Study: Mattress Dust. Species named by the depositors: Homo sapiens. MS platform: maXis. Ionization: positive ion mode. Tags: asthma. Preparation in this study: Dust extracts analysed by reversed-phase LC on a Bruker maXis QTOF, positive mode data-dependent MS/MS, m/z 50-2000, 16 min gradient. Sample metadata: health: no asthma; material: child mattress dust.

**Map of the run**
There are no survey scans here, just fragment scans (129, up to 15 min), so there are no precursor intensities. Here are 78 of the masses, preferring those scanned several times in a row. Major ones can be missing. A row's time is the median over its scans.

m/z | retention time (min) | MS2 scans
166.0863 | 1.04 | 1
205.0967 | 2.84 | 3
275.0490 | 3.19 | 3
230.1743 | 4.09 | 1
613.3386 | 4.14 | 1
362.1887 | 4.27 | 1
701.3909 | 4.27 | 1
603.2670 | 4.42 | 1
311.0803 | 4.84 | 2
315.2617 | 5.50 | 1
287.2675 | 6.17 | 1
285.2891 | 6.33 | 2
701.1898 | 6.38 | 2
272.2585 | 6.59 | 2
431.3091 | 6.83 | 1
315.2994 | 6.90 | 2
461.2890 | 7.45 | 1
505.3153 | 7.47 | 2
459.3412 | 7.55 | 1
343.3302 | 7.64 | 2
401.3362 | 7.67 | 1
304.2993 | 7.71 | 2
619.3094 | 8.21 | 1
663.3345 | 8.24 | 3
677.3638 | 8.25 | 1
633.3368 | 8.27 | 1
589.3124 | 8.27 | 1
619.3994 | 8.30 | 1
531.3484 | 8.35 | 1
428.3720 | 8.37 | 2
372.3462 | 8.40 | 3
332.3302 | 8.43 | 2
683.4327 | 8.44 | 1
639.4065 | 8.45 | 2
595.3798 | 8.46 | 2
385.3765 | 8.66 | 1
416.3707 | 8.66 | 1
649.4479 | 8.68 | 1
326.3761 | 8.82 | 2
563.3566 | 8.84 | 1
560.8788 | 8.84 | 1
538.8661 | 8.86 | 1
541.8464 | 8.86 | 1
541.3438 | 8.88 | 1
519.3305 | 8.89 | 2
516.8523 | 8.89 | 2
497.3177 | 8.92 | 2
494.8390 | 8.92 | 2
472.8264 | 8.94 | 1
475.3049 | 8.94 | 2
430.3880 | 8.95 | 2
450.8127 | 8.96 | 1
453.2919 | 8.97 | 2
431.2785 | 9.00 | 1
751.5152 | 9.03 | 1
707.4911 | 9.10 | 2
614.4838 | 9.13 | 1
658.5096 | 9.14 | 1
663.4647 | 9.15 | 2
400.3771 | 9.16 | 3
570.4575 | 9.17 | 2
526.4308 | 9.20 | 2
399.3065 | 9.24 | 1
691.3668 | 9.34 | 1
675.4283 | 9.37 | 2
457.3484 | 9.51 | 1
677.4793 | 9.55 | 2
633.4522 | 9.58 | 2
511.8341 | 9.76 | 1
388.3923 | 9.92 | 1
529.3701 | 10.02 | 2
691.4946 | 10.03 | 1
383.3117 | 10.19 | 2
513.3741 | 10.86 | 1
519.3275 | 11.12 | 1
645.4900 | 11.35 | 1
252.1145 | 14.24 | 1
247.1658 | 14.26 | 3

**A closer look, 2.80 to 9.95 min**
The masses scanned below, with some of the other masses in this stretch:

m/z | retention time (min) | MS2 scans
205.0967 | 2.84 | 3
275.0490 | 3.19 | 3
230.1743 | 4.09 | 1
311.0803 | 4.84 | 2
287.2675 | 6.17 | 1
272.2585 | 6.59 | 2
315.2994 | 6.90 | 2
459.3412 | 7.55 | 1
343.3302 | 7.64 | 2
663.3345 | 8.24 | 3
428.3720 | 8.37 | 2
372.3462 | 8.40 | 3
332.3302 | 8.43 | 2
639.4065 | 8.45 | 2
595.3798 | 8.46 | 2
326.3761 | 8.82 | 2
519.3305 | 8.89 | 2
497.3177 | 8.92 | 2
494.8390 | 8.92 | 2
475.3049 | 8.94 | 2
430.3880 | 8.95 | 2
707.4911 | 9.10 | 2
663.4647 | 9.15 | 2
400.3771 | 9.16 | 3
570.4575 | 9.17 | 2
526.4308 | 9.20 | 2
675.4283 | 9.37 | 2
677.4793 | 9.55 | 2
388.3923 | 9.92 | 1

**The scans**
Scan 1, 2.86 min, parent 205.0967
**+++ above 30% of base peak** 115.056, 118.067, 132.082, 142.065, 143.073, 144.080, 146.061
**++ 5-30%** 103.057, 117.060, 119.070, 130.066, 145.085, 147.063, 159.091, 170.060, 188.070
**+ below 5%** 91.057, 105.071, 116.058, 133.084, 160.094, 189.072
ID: Putatively Tryptophan (C11H12N2O2, [M+H]+): c1[nH]c2ccccc2c1CC(N)C(=O)O.
Peak formulas, by exact mass:
188.070 C11H10NO2+ (NH3 lost)
170.060 C11H8NO+ (H2O + NH3 lost)
159.091 C10H11N2+ tryptophan immonium
146.061 C9H8NO+ (C2H5NO lost)
144.080 C10H10N+ (CH3NO2 lost)
142.065 C10H8N+ (CH5NO2 lost)
132.082 C9H10N+ (*Cc1c[nH]c2ccccc12)
130.066 C9H8N+ indolylmethyl (quinolinium)
115.056 C9H7+ (C2H6N2O2 lost)

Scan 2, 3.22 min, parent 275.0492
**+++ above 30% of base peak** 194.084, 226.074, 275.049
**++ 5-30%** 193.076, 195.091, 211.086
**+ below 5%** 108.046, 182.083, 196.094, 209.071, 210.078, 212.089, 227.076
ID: Ensulizole, C13H10N2O3S, [M+H]+, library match (level 2). SMILES O=S(=O)(O)c1ccc2[nH]c(-c3ccccc3)nc2c1.
Peak formulas, by exact mass:
275.049 C13H11N2O3S+ (precursor)
211.086 C13H11N2O+ (O2S lost)
195.091 C13H11N2+ (*c1ccc2[nH]c(-c3ccccc3)nc2c1)
193.076 C13H9N2+ (*c1ccc2[nH]c(-c3ccccc3)nc2c1)

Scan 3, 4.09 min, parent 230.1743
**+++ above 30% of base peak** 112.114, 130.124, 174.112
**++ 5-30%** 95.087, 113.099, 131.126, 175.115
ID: C12H23NO3, [M+H]+: Icaridin or an isomer (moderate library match). O=C(OC(C)CC)N1CCCCC1CCO. Belongs to Piperidines.
Peak formulas, by exact mass:
174.112 C8H16NO3+ (C4H8 lost)
130.124 C7H16NO+
112.114 C7H14N+
95.087 C7H11+

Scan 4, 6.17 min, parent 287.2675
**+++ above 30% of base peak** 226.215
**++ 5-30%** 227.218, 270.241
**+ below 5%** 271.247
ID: C16H35N2O2+; most likely C16H34N2O2 as [M+H]+. No structure assigned.
Chance of each structure for C16H34N2O2 [M+H]+:
47% N-[2-(2-hydroxyethylamino)ethyl]dodecanamide, CCCCCCCCCCCC(=O)NCCNCCO
5% N-(2-aminoethyl)-N-(2-hydroxyethyl)dodecanamide, CCCCCCCCCCCC(=O)N(CCN)CCO
48% other
Peak formulas, by exact mass:
270.241 C16H32NO2+ (NH3 lost)
226.215 C14H28NO+ (C2H7NO lost)

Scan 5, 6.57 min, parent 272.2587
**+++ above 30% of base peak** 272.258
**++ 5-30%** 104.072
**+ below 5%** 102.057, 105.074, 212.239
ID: Ion formula C16H34NO2+; adduct and structure open.
Peak formulas, by exact mass:
272.258 C16H34NO2+ (precursor)
212.239 C14H30N+ (C2H4O2 lost)
104.072 C4H10NO2+

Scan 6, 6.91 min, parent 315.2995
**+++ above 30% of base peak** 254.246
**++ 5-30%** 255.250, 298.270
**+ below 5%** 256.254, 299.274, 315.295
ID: C18H39N2O2+; most likely C18H38N2O2 as [M+H]+. No structure assigned.
Peak formulas, by exact mass:
298.270 C18H36NO2+ (NH3 lost)
254.246 C16H32NO+ (C2H7NO lost)

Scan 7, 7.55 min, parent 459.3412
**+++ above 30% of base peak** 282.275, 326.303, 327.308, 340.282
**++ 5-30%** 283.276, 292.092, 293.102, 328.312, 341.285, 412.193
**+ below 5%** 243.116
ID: C24H47N2O6+; most likely C24H46N2O6 as [M+H]+. No structure assigned. Likely class: Carboxylic acids and derivatives.
Chance of each structure for C24H46N2O6 [M+H]+:
48% CCCCCCCCCCCCCCCC(=O)N(CCO)CCN(CC(=O)O)CC(=O)O
52% other
Peak formulas, by exact mass:
340.282 C20H38NO3+
326.303 C20H40NO2+

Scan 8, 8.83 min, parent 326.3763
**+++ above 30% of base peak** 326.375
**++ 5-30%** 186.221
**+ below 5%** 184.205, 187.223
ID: [M]+ of C22H48N: Didecyl-dimethylammonium, CCCCCCCCCC[N+](C)(C)CCCCCCCCCC, or an isomer much like it. Likely class: Organonitrogen compounds.
Peak formulas, by exact mass:
326.375 C22H48N+ (precursor)
186.221 C12H28N+
184.205 C12H26N+

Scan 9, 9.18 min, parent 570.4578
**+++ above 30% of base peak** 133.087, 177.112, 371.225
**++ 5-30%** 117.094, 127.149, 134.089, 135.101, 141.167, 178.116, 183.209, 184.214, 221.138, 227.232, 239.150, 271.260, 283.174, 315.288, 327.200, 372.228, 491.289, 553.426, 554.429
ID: C29H64NO9+; most likely C29H60O9 as [M+NH4]+. No structure assigned. Likely class: Organooxygen compounds.
Chance of each structure for C29H60O9 [M+NH4]+:
28% CCCCCCCCCCCCCOCCOCCOCCOCCOCCOCCOCCOCCO
10% CC(C)CCCCCCCCCCOCCOCCOCCOCCOCCOCCOCCOCCO
62% other
Peak formulas, by exact mass:
554.429 C28H60NO9+ (CH4 lost)
553.426 C29H61O9+ (NH3 lost)
371.225 C16H35O9+
327.200 C14H31O8+
283.174 C12H27O7+
239.150 C10H23O6+
221.138 C10H21O5+
183.209 C13H27+
177.112 C8H17O4+
135.101 C6H15O3+
133.087 C6H13O3+
127.149 C9H19+

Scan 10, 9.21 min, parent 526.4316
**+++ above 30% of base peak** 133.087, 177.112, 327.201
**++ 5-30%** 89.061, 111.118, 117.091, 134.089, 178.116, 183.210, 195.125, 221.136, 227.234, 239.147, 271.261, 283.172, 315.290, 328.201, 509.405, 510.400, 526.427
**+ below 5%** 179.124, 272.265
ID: C27H60NO8+; most likely C27H56O8 as [M+NH4]+. No structure assigned.
Chance of each structure for C27H56O8 [M+NH4]+:
23% CCCCCCCCCCCCCOCCOCCOCCOCCOCCOCCOCCO
15% CC(C)CCCCCCCCCCOCCOCCOCCOCCOCCOCCOCCO
62% other
Peak formulas, by exact mass:
526.427 C27H60NO8+ (precursor)
510.400 C26H56NO8+ (CH4 lost)
509.405 C27H57O8+ (NH3 lost)
327.201 C14H31O8+
271.261 C17H35O2+
239.147 C10H23O6+
227.234 C15H31O+
183.210 C13H27+
117.091 C6H13O2+
111.118 C8H15+

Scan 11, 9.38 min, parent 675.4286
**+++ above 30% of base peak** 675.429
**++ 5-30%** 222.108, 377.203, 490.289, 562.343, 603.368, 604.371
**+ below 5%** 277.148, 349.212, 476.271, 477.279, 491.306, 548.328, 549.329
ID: C34H60N4NaO8+; most likely C34H60N4O8 as [M+Na]+. No structure assigned.
Chance of each structure for C34H60N4O8 [M+Na]+:
6% CC(C)CC1NC(=O)C(C(C)C)NC(=O)C(C(C)C)OC(=O)C(CC(C)C)N(C)C(=O)C(C(C)C)NC(=O)C(CC(C)C)OC1=O
5% Sporidesmolide II, CCC(C)C1N=C(O)C(C(C)C)OC(=O)C(CC(C)C)N(C)C(=O)C(C(C)C)N=C(O)C(C(C)C)OC(=O)C(CC(C)C)N=C1O
4% CC(C)CC1C(=O)OC(C(C)C)C(=O)NC(C(C)C)C(=O)N(C)C(CC(C)C)C(=O)OC(C(C)C)C(=O)NC(C(C)C)C(=O)N1C (in silico)
3% CCC(C)C1C(=O)OC(C(C)C)C(=O)NC(C(C)C)C(=O)N(C)C(CC(C)C)C(=O)OC(C(C)C)C(=O)NC(C(C)C)C(=O)N1C (in silico)
82% other

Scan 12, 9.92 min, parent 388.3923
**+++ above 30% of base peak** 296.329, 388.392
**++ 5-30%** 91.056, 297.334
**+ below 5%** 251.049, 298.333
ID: [M]+ of C27H50N: N-Benzyldimethylstearyl ammonium, CCCCCCCCCCCCCCCCCC[N+](C)(C)Cc1ccccc1, or an isomer much like it.
Peak formulas, by exact mass:
388.392 C27H50N+ (precursor)
296.329 C20H42N+ (C7H8 lost)
91.056 C7H7+

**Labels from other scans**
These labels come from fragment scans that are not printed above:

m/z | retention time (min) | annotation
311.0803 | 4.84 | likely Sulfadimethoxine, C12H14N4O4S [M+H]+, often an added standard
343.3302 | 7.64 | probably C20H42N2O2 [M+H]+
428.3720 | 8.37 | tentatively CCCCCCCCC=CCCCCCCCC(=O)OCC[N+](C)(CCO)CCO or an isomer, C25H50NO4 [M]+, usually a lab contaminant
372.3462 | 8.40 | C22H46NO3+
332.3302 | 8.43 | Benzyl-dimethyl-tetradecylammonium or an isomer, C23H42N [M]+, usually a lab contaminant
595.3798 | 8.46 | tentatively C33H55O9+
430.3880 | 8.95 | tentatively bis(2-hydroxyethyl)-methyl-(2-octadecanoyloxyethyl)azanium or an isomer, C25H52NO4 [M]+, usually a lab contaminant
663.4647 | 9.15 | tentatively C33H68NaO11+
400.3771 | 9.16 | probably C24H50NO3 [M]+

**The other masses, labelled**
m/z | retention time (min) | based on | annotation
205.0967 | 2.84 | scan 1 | putatively Tryptophan, C11H12N2O2 [M+H]+
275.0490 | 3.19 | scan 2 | putatively Ensulizole, C13H10N2O3S [M+H]+, usually a lab contaminant
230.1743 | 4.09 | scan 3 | tentatively Icaridin or an isomer, C12H23NO3 [M+H]+
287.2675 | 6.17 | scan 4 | probably C16H34N2O2 [M+H]+
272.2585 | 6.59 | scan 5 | C16H34NO2+
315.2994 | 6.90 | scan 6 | probably C18H38N2O2 [M+H]+
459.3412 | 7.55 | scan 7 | probably C24H46N2O6 [M+H]+
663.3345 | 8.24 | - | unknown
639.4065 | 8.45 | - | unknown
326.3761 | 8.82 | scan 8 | Didecyl-dimethylammonium or an isomer, C22H48N [M]+, usually a lab contaminant
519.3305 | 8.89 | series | probably a PEG-type polymer or detergent, one of a series 44.026 Da apart in neutral mass
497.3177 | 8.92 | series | probably a PEG-type polymer or detergent, one of a series 44.026 Da apart in neutral mass
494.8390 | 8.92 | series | probably a PEG-type polymer or detergent, one of a series 44.026 Da apart in neutral mass
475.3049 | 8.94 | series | probably a PEG-type polymer or detergent, one of a series 44.026 Da apart in neutral mass
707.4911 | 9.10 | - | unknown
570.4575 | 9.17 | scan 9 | probably C29H60O9 [M+NH4]+
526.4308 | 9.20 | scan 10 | probably C27H56O8 [M+NH4]+
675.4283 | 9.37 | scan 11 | probably C34H60N4O8 [M+Na]+
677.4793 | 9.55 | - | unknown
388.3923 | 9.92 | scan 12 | N-Benzyldimethylstearyl ammonium or an isomer, C27H50N [M]+, usually a lab contaminant